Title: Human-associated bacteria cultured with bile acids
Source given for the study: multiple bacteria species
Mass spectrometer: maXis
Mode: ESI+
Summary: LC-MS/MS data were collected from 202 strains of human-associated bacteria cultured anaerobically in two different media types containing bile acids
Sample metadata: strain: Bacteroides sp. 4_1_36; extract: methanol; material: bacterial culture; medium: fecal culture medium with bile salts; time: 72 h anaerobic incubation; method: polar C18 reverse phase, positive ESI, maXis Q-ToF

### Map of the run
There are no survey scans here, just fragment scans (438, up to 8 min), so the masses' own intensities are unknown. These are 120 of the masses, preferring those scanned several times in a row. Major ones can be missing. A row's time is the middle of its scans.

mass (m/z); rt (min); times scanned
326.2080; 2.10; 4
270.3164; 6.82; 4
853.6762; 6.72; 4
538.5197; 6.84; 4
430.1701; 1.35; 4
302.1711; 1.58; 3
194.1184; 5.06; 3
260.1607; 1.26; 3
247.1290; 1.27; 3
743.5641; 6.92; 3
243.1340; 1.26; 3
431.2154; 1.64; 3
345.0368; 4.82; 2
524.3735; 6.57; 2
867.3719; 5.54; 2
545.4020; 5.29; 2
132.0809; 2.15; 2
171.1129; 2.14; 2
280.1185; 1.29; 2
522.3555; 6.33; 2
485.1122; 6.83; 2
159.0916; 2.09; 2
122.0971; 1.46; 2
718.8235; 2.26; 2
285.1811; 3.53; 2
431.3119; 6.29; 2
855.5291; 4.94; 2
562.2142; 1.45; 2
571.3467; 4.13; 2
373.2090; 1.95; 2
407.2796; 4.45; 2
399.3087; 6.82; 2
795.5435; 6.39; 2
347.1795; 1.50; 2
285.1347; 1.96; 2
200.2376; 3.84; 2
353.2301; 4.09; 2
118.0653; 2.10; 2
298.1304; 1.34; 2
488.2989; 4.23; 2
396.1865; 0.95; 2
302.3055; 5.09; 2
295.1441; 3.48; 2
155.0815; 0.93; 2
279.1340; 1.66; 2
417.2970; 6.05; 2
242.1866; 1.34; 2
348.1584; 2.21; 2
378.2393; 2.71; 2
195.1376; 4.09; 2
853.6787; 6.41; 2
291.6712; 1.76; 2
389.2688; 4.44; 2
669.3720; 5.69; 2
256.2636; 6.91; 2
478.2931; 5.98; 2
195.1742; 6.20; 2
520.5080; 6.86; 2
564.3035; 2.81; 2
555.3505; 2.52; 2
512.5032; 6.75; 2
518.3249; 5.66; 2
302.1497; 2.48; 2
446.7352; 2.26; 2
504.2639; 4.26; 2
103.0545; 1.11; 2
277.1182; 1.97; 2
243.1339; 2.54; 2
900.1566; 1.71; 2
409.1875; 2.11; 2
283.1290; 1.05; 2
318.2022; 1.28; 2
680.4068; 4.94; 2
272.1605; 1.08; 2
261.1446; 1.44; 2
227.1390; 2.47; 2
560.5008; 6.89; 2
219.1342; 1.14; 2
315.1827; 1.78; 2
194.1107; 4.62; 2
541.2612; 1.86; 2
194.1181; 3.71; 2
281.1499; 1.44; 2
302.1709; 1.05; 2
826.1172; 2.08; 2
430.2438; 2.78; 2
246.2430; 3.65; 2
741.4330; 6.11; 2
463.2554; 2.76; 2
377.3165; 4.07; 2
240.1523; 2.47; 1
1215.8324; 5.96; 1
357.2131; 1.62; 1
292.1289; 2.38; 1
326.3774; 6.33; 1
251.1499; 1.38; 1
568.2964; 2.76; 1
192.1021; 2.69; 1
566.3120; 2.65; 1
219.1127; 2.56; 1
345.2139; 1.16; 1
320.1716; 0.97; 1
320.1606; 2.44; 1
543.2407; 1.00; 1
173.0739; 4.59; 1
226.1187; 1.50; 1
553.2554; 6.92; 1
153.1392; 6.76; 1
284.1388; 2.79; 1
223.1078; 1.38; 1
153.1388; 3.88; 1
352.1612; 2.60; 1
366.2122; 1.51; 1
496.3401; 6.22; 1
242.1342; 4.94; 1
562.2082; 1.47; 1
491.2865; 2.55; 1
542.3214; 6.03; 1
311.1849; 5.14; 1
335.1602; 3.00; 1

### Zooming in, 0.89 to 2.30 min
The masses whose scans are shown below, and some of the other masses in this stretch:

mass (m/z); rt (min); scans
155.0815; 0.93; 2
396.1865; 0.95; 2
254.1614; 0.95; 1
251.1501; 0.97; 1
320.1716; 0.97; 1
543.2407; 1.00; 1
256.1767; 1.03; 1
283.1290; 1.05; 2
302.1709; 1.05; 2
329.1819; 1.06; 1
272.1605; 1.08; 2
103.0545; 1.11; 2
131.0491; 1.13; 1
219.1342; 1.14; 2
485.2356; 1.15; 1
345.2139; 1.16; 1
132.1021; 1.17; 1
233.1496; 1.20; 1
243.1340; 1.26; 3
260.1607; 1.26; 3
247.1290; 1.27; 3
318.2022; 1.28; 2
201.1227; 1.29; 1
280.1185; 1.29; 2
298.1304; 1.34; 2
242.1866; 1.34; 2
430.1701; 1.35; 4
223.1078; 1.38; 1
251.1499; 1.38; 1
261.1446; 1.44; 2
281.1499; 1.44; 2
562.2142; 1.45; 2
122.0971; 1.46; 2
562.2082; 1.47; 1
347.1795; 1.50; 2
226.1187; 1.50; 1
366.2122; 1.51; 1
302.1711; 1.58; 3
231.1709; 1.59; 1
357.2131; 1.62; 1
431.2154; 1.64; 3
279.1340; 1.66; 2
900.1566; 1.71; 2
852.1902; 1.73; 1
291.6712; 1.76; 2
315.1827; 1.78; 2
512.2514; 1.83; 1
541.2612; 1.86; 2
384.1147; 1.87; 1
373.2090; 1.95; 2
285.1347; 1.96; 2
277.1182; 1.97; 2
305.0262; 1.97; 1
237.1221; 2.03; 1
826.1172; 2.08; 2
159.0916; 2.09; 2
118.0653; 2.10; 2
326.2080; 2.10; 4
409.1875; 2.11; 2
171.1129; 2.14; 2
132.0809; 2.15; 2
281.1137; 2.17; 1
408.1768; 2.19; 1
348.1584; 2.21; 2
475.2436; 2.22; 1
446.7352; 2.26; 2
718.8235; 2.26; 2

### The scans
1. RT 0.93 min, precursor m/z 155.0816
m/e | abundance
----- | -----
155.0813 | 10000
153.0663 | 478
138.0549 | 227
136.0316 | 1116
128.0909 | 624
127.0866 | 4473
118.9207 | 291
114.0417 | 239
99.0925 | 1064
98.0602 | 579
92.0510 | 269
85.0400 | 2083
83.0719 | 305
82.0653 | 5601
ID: [M+H]+ of C7H10N2O2; probably Cyclo-prolylglycine, O=C1NCC(=O)N2CCCC12 or a near isomer. Class: Carboxylic acids and derivatives.
Peaks:
- m/z 155.0813 precursor
- m/z 138.0549 C7H8NO2+ loss of NH3
- m/z 127.0866 C6H11N2O+ loss of CO
- m/z 99.0925 C5H11N2+ loss of C2O2
- m/z 98.0602 C5H8NO+ loss of C2H3NO
- m/z 85.0400 C3H5N2O+ loss of C4H6O
- m/z 82.0653 C5H8N+ loss of C2H3NO2

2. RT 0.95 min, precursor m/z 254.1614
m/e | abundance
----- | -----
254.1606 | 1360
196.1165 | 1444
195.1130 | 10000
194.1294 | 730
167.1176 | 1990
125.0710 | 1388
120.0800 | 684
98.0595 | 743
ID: Tentatively Verpacamide A, NC(N)=NCCCC1NC(=O)C2CCCN2C1=O or a related isomer (C11H19N5O2, [M+H]+). Class: Carboxylic acids and derivatives.
Peaks:
- m/z 254.1606 precursor
- m/z 195.1130 C10H15N2O2+ loss of CH5N3
- m/z 194.1294 C10H16N3O+ loss of CH4N2O
- m/z 167.1176 C9H15N2O+ loss of C2H5N3O
- m/z 125.0710 C6H9N2O+
- m/z 120.0800 C8H10N+
- m/z 98.0595 C5H8NO+

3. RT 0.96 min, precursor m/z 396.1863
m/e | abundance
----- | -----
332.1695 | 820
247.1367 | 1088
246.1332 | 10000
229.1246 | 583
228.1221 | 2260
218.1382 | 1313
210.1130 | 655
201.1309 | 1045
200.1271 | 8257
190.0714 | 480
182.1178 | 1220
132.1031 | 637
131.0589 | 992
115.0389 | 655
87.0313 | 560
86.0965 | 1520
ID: Likely formula C16H29NO10 ([M+H]+, ion C16H30NO10+).
Peaks:
- m/z 332.1695 C15H26NO7+ loss of CH2O2 + H2O
- m/z 246.1332 C11H20NO5+
- m/z 228.1221 C11H18NO4+
- m/z 218.1382 C10H20NO4+
- m/z 210.1130 C11H16NO3+
- m/z 200.1271 C10H18NO3+
- m/z 190.0714 C7H12NO5+
- m/z 182.1178 C10H16NO2+
- m/z 115.0389 C5H7O3+
- m/z 86.0965 C5H12N+

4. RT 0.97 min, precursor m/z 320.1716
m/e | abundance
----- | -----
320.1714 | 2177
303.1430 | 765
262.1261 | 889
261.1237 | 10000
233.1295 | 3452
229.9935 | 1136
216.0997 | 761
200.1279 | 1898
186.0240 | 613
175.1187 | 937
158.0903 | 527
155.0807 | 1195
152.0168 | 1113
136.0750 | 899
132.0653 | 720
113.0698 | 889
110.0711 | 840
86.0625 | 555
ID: Likely formula C15H21N5O3 ([M+H]+, ion C15H22N5O3+).
Peaks:
- m/z 320.1714 precursor
- m/z 261.1237 C14H17N2O3+ loss of CH5N3
- m/z 200.1279 C10H18NO3+
- m/z 175.1187 C6H15N4O2+
- m/z 155.0807 C7H11N2O2+
- m/z 136.0750 C8H10NO+
- m/z 132.0653 C5H10NO3+
- m/z 110.0711 C5H8N3+
Structure candidates, most likely first:
- N=C(N)NCCCC1NC(=O)C(Cc2ccc(O)cc2)NC1=O as [M+H]+: 0.37
- Kyotorphin, N=C(N)NCCCC(NC(=O)C(N)Cc1ccc(O)cc1)C(=O)O as [M+H-H2O]+: 0.13
- none of these: 0.50

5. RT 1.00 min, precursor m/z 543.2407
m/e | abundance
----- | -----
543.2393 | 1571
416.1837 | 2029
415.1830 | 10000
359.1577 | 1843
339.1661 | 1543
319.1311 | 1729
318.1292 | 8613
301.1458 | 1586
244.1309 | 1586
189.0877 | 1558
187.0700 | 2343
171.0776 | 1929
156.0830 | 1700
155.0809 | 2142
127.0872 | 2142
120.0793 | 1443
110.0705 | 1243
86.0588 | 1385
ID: Likely formula C22H34N6O10 ([M+H]+, ion C22H35N6O10+). A better scan would help confirm this.
Peaks:
- m/z 543.2393 precursor
- m/z 318.1292 C12H20N3O7+
- m/z 187.0700 C5H9N5O3+•
- m/z 155.0809 C7H11N2O2+
- m/z 127.0872 C6H11N2O+
- m/z 110.0705 C5H8N3+

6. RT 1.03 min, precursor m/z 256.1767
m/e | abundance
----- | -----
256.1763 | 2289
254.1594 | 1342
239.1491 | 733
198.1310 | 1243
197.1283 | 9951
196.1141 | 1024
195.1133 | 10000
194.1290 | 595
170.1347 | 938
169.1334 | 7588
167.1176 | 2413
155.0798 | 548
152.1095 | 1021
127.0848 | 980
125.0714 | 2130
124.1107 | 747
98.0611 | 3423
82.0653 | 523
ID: Best ion formula, uncertain: C11H22N5O2+. Class: Carboxylic acids and derivatives.
Peaks:
- m/z 256.1763 precursor
- m/z 239.1491 C11H19N4O2+ loss of NH3
- m/z 197.1283 C10H17N2O2+ loss of CH5N3
- m/z 195.1133 C10H15N2O2+ loss of CH7N3
- m/z 194.1290 C10H16N3O+ loss of CH6N2O
- m/z 169.1334 C9H17N2O+ loss of C2H5N3O
- m/z 167.1176 C9H15N2O+ loss of C2H7N3O
- m/z 125.0714 C6H9N2O+
- m/z 82.0653 C5H8N+
Structure candidates for C11H21N5O2 [M+H]+, most likely first:
- CC(C)C1NC(=O)C(CCCNC(=N)N)NC1=O (in silico): 0.16
- none of these: 0.84

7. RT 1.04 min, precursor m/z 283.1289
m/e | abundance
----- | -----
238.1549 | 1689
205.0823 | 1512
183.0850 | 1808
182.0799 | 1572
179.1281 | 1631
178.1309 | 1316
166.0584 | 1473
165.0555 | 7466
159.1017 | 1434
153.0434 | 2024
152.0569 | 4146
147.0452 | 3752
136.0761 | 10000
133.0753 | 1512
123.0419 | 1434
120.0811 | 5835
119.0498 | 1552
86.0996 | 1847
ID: Likely formula C13H18N2O5 ([M+H]+, ion C13H19N2O5+).

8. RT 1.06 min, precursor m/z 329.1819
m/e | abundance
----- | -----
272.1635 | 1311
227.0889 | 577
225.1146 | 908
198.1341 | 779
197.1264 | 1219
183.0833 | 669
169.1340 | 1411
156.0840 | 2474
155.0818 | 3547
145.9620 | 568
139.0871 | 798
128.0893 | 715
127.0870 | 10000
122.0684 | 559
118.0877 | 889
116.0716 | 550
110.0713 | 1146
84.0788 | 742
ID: Likely formula C14H24N4O5 ([M+H]+, ion C14H25N4O5+).
Peaks:
- m/z 169.1340 C9H17N2O+
- m/z 155.0818 C7H11N2O2+
- m/z 139.0871 C7H11N2O+
- m/z 127.0870 C6H11N2O+
- m/z 110.0713 C5H8N3+
Structure candidates for C14H24N4O5 [M+H]+, most likely first:
- Asn-Val-Pro, CC(C)C(NC(=O)C(N)CC(N)=O)C(=O)N1CCCC1C(=O)O: 0.07
- O=C(O)CN1CCN(CC(=O)O)CCN2CCN(CC1)CC2=O: 0.04
- CCCC(NC(=O)CNC(=O)C1CCCN1C(=O)CN)C(=O)O (in silico): 0.04
- none of these: 0.85

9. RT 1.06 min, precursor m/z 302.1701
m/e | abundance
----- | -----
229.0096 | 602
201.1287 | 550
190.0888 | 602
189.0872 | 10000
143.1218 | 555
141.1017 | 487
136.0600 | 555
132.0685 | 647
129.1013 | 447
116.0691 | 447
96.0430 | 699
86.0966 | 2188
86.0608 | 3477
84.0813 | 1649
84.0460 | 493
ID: Likely formula C13H23N3O5 ([M+H]+, ion C13H24N3O5+). A better scan would help confirm this.
Peaks:
- m/z 189.0872 C7H13N2O4+
- m/z 141.1017 C7H13N2O+
- m/z 136.0600 C4H10NO4+
- m/z 129.1013 C6H13N2O+
- m/z 86.0966 C5H12N+
- m/z 86.0608 C4H8NO+
- m/z 84.0813 C5H10N+

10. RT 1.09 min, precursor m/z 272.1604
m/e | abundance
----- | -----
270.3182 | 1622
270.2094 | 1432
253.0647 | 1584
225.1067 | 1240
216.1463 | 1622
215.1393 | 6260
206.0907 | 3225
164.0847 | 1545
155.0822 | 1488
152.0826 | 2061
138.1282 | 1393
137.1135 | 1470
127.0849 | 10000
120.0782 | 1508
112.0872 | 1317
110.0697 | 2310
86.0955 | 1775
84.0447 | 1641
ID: Composition C12H22N3O4+; not identified further. A better scan would help confirm this.

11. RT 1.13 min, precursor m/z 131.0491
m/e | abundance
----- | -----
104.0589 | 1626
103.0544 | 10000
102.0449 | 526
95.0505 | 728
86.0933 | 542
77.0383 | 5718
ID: Composition C9H7O+; not identified further. A better scan would help confirm this.
Peaks:
- m/z 103.0544 C8H7+ loss of CO
- m/z 77.0383 C6H5+ loss of C3H2O

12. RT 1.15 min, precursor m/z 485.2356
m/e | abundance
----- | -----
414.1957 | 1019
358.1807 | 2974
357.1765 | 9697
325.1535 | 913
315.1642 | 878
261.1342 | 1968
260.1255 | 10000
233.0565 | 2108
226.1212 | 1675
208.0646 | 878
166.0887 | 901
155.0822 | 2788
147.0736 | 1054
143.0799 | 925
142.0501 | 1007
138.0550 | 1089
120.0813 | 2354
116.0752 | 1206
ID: Best ion formula, uncertain: C20H33N6O8+. A better scan would help confirm this.
Peaks:
- m/z 357.1765 C15H25N4O6+
- m/z 226.1212 C13H14N4+•
- m/z 155.0822 C7H11N2O2+
- m/z 142.0501 C6H8NO3+
- m/z 138.0550 C7H8NO2+
- m/z 120.0813 C8H10N+

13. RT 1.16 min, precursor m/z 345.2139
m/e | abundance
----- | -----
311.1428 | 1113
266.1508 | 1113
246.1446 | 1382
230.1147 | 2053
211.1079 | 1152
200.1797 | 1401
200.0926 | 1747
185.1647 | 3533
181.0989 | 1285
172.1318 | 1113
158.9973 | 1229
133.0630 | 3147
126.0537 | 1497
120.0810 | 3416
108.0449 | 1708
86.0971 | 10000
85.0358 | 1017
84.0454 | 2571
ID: Best ion formula, uncertain: C15H29N4O5+. The call may need more than this one scan.
Peaks:
- m/z 246.1446 C10H20N3O4+ loss of C5H9NO
- m/z 211.1079 C10H15N2O3+
- m/z 185.1647 C10H21N2O+
- m/z 133.0630 C7H7N3+•
- m/z 126.0537 C4H6N4O+•
- m/z 120.0810 C8H10N+
- m/z 108.0449 C6H6NO+
- m/z 86.0971 C5H12N+
Structure candidates for C15H28N4O5 [M+H]+, most likely first:
- Val-Asn-Leu, CC(C)CC(NC(=O)C(CC(N)=O)NC(=O)C(N)C(C)C)C(=O)O: 0.08
- Val-Asn-Ile, CCC(C)C(NC(=O)C(CC(N)=O)NC(=O)C(N)C(C)C)C(=O)O: 0.03
- none of these: 0.89

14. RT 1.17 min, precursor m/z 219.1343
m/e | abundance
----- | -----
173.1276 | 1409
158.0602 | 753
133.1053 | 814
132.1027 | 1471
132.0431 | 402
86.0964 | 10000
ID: Likely formula C9H18N2O4 ([M+H]+, ion C9H19N2O4+). Class: Carboxylic acids and derivatives. A better scan would help confirm this.
Peaks:
- m/z 173.1276 C8H17N2O2+ loss of CH2O2
- m/z 132.1027 C6H14NO2+ loss of C3H5NO2
- m/z 86.0964 C5H12N+

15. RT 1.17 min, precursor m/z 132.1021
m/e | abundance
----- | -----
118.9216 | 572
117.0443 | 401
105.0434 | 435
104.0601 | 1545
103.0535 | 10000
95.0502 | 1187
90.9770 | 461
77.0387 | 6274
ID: Best ion formula, uncertain: C6H14NO2+. Much of the strong signal is not assigned to this ion.

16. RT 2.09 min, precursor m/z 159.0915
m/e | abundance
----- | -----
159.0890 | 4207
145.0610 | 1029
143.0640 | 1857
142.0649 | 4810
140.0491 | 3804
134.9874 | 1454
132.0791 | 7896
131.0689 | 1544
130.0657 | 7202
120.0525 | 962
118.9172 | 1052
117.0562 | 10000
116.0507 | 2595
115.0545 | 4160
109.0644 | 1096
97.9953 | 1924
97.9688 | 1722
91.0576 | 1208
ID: Composition C10H11N2+; not identified further. A better scan would help confirm this.

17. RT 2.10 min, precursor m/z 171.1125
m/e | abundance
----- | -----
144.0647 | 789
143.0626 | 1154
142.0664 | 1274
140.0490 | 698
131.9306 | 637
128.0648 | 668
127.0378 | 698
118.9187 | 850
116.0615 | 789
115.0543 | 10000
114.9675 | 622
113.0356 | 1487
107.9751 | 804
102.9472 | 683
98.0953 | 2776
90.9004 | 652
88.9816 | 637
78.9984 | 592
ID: Best ion formula, uncertain: C8H15N2O2+. Much of the strong signal is not assigned to this ion.

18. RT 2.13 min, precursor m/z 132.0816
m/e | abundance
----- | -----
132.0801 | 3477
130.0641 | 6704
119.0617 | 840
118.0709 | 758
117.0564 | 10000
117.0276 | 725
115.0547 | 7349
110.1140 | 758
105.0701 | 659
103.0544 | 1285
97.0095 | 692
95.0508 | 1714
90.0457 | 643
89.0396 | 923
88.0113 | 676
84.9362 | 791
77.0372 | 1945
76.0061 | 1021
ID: Composition C9H10N+; not identified further. A better scan would help confirm this.
Peaks:
- m/z 132.0801 precursor
- m/z 117.0564 C8H7N+•
- m/z 115.0547 C9H7+ loss of NH3
- m/z 105.0701 C8H9+ loss of HCN
- m/z 103.0544 C8H7+ loss of CH3N

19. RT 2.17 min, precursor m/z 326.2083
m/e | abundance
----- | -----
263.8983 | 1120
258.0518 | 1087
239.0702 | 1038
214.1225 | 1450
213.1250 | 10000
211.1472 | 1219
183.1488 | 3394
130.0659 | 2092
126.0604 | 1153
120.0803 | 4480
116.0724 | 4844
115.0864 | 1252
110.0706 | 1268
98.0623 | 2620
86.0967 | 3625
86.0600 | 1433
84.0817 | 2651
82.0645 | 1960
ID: Likely formula C16H27N3O4 ([M+H]+, ion C16H28N3O4+).
Peaks:
- m/z 214.1225 C14H16NO+
- m/z 213.1250 C13H15N3+•
- m/z 183.1488 C10H19N2O+
- m/z 130.0659 C9H8N+
- m/z 120.0803 C8H10N+
- m/z 115.0864 C5H11N2O+
- m/z 110.0706 C5H8N3+
- m/z 86.0967 C5H12N+
- m/z 86.0600 C4H8NO+
- m/z 82.0645 C5H8N+
Structure candidates for C16H27N3O4 [M+H]+, most likely first:
- Ile-Pro-Pro, CCC(C)C(N)C(=O)N1CCCC1C(=O)N1CCCC1C(=O)O: 0.39
- Leu-Pro-Pro, CC(C)CC(N)C(=O)N1CCCC1C(=O)N1CCCC1C(=O)O: 0.28
- none of these: 0.33

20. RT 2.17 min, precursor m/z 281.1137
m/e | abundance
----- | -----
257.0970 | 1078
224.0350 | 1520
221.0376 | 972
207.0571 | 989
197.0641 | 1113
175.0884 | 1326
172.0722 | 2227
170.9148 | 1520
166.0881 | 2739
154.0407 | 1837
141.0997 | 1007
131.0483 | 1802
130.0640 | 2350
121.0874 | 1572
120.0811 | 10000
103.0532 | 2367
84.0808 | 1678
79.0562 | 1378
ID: Likely formula C13H16N2O5 ([M+H]+, ion C13H17N2O5+). Class: Carboxylic acids and derivatives.
Peaks:
- m/z 154.0407 C11H6O+•
- m/z 131.0483 C9H7O+
- m/z 130.0640 C9H8N+
- m/z 120.0811 C8H10N+
- m/z 103.0532 C8H7+
- m/z 84.0808 C5H10N+
Structure candidates for C13H16N2O5 [M+H]+, most likely first:
- Asp-Phe, NC(CC(=O)O)C(=O)NC(Cc1ccccc1)C(=O)O: 0.12
- H-phe-asp-oh, NC(Cc1ccccc1)C(=O)NC(CC(=O)O)C(=O)O: 0.12
- O=C(O)NCCC(=O)NC(Cc1ccccc1)C(=O)O (in silico): 0.09
- beta-aspartyl-phenylalanine, NC(CC(=O)NC(Cc1ccccc1)C(=O)O)C(=O)O: 0.07
- none of these: 0.60

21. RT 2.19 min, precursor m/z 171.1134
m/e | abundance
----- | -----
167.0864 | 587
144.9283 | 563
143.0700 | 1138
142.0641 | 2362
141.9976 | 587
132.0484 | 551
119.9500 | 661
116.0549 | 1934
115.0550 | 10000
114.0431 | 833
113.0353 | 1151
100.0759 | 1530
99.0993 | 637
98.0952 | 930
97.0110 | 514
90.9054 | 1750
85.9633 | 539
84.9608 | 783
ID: Composition C8H15N2O2+; not identified further. A better scan would help confirm this. Much of the strong signal is not assigned to this ion.

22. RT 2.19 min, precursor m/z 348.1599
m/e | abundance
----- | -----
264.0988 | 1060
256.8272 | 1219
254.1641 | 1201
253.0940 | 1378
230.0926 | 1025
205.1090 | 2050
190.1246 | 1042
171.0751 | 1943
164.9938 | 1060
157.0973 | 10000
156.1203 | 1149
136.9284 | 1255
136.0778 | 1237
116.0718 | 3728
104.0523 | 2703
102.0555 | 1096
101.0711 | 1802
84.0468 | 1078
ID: Best ion formula, uncertain: C14H26N3O5S+. A better scan would help confirm this.
Peaks:
- m/z 230.0926 C12H12N3O2+
- m/z 205.1090 C12H15NO2+•
- m/z 157.0973 C7H13N2O2+
- m/z 104.0523 C4H10NS+
- m/z 102.0555 C4H8NO2+
- m/z 101.0711 C4H9N2O+
Structure candidates for C14H25N3O5S [M+H]+, most likely first:
- Thr-Met-Pro, CSCCC(NC(=O)C(N)C(C)O)C(=O)N1CCCC1C(=O)O: 0.13
- CCN(C(=O)C(=O)N1CCN(CCO)CC1)C1CCS(=O)(=O)C1: 0.03
- none of these: 0.84

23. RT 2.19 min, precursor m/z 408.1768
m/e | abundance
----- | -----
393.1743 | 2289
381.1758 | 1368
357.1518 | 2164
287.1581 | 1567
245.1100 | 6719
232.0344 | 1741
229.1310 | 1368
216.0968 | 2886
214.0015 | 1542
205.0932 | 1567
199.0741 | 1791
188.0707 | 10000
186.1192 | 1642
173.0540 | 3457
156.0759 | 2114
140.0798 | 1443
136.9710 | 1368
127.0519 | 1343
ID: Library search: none. Formula: undetermined. Small ions: 156.0759 C6H10N3O2+.

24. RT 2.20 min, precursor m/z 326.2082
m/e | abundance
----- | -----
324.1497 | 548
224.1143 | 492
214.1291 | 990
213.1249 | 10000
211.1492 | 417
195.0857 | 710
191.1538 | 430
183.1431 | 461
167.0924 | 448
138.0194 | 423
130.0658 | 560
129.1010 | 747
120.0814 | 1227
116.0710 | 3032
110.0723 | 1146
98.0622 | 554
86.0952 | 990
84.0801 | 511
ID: Tentatively Ile-Pro-Pro, CCC(C)C(N)C(=O)N1CCCC1C(=O)N1CCCC1C(=O)O or a related isomer (C16H27N3O4, [M+H]+). A better scan would help confirm this.
Peaks:
- m/z 213.1249 C13H15N3+•
- m/z 191.1538 C12H19N2+
- m/z 138.0194 C6H4NO3+
- m/z 130.0658 C9H8N+
- m/z 120.0814 C8H10N+
- m/z 116.0710 C5H10NO2+
- m/z 84.0801 C5H10N+
Structure candidates for C16H27N3O4 [M+H]+, most likely first:
- Ile-Pro-Pro, CCC(C)C(N)C(=O)N1CCCC1C(=O)N1CCCC1C(=O)O: 0.31
- Leu-Pro-Pro, CC(C)CC(N)C(=O)N1CCCC1C(=O)N1CCCC1C(=O)O: 0.27
- none of these: 0.42

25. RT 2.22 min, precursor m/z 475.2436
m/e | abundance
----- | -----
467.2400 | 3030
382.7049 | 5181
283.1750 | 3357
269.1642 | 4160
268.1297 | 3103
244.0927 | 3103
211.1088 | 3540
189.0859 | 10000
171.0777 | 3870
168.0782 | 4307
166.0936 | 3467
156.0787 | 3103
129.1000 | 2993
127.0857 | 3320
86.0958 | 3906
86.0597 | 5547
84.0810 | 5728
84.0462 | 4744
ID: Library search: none. Formula: undetermined. Small ions: 86.0958 C5H12N+, 86.0597 C4H8NO+, 84.0810 C5H10N+.

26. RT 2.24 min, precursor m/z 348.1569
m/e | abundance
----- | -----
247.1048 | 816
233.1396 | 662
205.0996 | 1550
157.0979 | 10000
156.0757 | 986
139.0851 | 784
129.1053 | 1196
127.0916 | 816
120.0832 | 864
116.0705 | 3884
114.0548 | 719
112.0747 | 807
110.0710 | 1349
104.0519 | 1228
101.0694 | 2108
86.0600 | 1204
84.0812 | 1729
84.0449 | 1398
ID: Tentatively COC1CCC(C(=O)c2ccc3nc4c(cc3c2)CCCO4)CC1 or a related isomer (C20H23NO3, [M+Na]+).
Peaks:
- m/z 116.0705 C5H10NO2+
- m/z 114.0548 C5H8NO2+
- m/z 112.0747 C6H10NO+
- m/z 86.0600 C4H8NO+
- m/z 84.0812 C5H10N+
- m/z 84.0449 C4H6NO+
Structure candidates for C20H23NO3 [M+Na]+, most likely first:
- COC1CCC(C(=O)c2ccc3nc4c(cc3c2)CCCO4)CC1: 0.49
- none of these: 0.51

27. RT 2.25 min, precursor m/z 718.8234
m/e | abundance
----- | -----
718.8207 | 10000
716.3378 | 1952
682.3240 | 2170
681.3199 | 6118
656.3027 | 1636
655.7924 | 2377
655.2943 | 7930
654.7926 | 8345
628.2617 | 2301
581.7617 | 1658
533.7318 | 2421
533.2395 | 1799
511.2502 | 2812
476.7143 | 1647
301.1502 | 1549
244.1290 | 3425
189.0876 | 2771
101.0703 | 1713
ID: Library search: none. Formula: undetermined. Small ions: 101.0703 C4H9N2O+.

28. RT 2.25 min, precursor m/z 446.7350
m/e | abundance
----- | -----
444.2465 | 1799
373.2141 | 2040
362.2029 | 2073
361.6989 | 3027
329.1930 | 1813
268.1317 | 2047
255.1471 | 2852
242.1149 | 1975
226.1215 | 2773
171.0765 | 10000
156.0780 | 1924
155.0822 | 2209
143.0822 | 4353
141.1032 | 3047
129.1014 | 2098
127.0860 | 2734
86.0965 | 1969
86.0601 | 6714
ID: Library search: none. Formula: undetermined. Small ions: 171.0765 C7H11N2O3+, 86.0965 C5H12N+, 86.0601 C4H8NO+.

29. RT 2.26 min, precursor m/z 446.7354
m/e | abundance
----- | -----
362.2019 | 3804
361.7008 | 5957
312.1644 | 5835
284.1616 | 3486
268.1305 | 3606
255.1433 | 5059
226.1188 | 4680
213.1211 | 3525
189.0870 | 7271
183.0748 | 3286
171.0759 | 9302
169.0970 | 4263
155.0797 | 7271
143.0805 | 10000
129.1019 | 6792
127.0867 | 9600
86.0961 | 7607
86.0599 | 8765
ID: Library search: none. Formula: undetermined. Small ions: 171.0759 C7H11N2O3+, 169.0970 C8H13N2O2+, 127.0867 C6H11N2O+, 86.0961 C5H12N+, 86.0599 C4H8NO+.

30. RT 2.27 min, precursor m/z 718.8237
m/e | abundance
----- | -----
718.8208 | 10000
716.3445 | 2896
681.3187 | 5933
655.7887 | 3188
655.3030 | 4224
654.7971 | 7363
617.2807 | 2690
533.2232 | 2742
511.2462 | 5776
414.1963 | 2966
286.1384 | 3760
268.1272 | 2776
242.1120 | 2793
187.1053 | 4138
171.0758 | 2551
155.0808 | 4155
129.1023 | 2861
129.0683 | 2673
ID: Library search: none. Formula: undetermined. Small ions: 171.0758 C7H11N2O3+, 129.1023 C6H13N2O+.

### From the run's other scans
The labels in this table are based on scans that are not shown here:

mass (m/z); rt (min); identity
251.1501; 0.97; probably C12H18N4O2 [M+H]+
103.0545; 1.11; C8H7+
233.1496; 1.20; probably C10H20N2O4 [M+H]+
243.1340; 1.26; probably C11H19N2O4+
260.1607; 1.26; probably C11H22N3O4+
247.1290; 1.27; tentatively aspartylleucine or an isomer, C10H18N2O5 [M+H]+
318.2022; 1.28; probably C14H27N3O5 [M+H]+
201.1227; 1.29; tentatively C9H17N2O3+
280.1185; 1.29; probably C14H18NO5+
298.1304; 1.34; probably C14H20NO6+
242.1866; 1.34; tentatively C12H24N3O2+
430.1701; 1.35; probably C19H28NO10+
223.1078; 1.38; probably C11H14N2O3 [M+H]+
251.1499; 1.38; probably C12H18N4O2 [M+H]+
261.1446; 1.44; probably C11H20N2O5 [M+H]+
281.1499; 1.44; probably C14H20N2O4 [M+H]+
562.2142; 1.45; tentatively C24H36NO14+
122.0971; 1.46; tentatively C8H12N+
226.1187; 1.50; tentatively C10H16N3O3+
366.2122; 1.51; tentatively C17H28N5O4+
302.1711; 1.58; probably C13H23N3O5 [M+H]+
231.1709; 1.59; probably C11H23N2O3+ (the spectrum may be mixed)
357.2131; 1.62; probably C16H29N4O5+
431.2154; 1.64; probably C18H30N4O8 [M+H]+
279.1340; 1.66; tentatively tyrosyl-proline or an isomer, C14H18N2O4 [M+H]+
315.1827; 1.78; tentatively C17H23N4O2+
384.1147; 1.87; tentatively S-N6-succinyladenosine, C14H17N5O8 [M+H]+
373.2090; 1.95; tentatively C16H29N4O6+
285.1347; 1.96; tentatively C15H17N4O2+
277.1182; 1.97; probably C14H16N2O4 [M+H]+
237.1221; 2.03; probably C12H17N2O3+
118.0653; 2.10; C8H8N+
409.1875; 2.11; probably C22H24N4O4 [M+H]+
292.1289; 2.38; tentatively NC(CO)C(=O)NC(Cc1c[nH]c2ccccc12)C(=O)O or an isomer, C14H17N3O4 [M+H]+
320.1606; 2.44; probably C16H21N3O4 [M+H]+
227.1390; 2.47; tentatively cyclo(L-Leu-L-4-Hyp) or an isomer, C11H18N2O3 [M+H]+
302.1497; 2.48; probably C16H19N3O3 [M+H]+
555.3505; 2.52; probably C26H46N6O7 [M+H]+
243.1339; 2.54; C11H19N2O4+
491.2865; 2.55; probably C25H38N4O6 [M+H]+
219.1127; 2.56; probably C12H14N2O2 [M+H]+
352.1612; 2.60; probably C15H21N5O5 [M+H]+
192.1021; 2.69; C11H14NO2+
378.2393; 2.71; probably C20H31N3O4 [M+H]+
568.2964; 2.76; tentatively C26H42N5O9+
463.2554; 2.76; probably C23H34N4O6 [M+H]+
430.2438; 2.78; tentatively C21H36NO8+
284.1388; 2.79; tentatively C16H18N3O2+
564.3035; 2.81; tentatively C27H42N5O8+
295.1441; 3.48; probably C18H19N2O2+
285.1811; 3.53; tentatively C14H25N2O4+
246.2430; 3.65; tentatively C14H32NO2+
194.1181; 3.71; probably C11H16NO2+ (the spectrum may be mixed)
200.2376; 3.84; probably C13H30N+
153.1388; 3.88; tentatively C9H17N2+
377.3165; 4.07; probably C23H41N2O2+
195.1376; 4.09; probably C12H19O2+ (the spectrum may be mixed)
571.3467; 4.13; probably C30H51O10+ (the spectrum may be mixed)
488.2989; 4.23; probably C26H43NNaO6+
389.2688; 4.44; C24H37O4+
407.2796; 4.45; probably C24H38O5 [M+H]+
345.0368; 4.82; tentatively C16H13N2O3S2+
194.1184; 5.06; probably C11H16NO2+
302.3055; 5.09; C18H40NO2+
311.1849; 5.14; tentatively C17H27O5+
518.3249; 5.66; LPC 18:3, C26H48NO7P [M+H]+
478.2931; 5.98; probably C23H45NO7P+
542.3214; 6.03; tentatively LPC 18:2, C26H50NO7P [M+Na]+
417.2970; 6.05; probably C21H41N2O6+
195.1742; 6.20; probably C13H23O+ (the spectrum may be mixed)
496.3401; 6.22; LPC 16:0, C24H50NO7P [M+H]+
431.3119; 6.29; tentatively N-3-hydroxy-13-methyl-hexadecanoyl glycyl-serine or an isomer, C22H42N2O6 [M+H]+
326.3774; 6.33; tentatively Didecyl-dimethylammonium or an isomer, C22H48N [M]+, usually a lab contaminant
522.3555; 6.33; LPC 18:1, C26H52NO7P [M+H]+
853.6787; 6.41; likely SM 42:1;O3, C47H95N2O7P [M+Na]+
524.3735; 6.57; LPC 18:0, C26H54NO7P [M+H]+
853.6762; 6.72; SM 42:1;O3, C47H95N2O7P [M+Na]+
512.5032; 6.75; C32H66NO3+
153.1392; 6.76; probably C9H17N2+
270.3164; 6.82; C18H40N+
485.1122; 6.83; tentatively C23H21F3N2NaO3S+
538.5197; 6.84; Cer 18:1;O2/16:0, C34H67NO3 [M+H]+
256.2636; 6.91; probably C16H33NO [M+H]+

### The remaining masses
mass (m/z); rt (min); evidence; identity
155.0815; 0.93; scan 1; likely Cyclo-prolylglycine or an isomer, C7H10N2O2 [M+H]+
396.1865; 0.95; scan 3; probably C16H29NO10 [M+H]+
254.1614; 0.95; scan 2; tentatively Verpacamide A or an isomer, C11H19N5O2 [M+H]+
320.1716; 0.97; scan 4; probably C15H21N5O3 [M+H]+
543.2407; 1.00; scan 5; probably C22H34N6O10 [M+H]+
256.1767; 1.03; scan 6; tentatively C11H22N5O2+
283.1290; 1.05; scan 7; probably C13H18N2O5 [M+H]+
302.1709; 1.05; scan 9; probably C13H23N3O5 [M+H]+
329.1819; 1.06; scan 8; probably C14H24N4O5 [M+H]+
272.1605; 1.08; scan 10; probably C12H22N3O4+
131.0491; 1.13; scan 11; probably C9H7O+
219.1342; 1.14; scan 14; probably C9H18N2O4 [M+H]+
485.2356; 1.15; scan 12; tentatively C20H33N6O8+
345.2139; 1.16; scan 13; tentatively C15H29N4O5+
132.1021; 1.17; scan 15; tentatively C6H14NO2+ (the spectrum may be mixed)
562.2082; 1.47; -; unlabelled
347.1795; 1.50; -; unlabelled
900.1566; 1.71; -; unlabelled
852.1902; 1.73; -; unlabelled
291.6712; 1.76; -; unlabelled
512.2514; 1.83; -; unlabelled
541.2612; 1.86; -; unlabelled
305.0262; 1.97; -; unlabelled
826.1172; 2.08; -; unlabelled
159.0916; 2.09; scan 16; probably C10H11N2+
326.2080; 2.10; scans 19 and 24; tentatively Ile-Pro-Pro or an isomer, C16H27N3O4 [M+H]+
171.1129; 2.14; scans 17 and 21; tentatively C8H15N2O2+ (the spectrum may be mixed)
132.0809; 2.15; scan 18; probably C9H10N+
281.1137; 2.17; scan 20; probably C13H16N2O5 [M+H]+
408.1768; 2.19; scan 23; unlabelled
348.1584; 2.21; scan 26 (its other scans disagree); tentatively COC1CCC(C(=O)c2ccc3nc4c(cc3c2)CCCO4)CC1 or an isomer, C20H23NO3 [M+Na]+
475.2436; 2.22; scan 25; unlabelled
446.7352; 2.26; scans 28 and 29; unlabelled
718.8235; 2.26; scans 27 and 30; unlabelled
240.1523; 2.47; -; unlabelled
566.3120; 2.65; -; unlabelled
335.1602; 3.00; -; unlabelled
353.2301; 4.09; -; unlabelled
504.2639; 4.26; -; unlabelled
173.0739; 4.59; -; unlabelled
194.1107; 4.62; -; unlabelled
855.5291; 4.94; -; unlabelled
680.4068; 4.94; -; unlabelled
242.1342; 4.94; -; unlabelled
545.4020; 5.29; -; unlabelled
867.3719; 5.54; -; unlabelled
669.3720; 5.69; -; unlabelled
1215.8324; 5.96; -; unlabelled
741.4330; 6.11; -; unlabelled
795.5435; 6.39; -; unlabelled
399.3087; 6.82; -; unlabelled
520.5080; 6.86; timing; probably [M+H-H2O]+ of the molecule that gives 538.5197 (Cer 18:1;O2/16:0)
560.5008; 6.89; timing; probably [M+Na]+ of the molecule that gives 538.5197 (Cer 18:1;O2/16:0)
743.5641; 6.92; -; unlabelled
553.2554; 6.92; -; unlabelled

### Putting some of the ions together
- At 6.84 min, 3 masses probably come from one molecule, Cer 18:1;O2/16:0 (C34H67NO3): 538.5197 [M+H]+, 560.5008 [M+Na]+ and 520.5080 [M+H-H2O]+.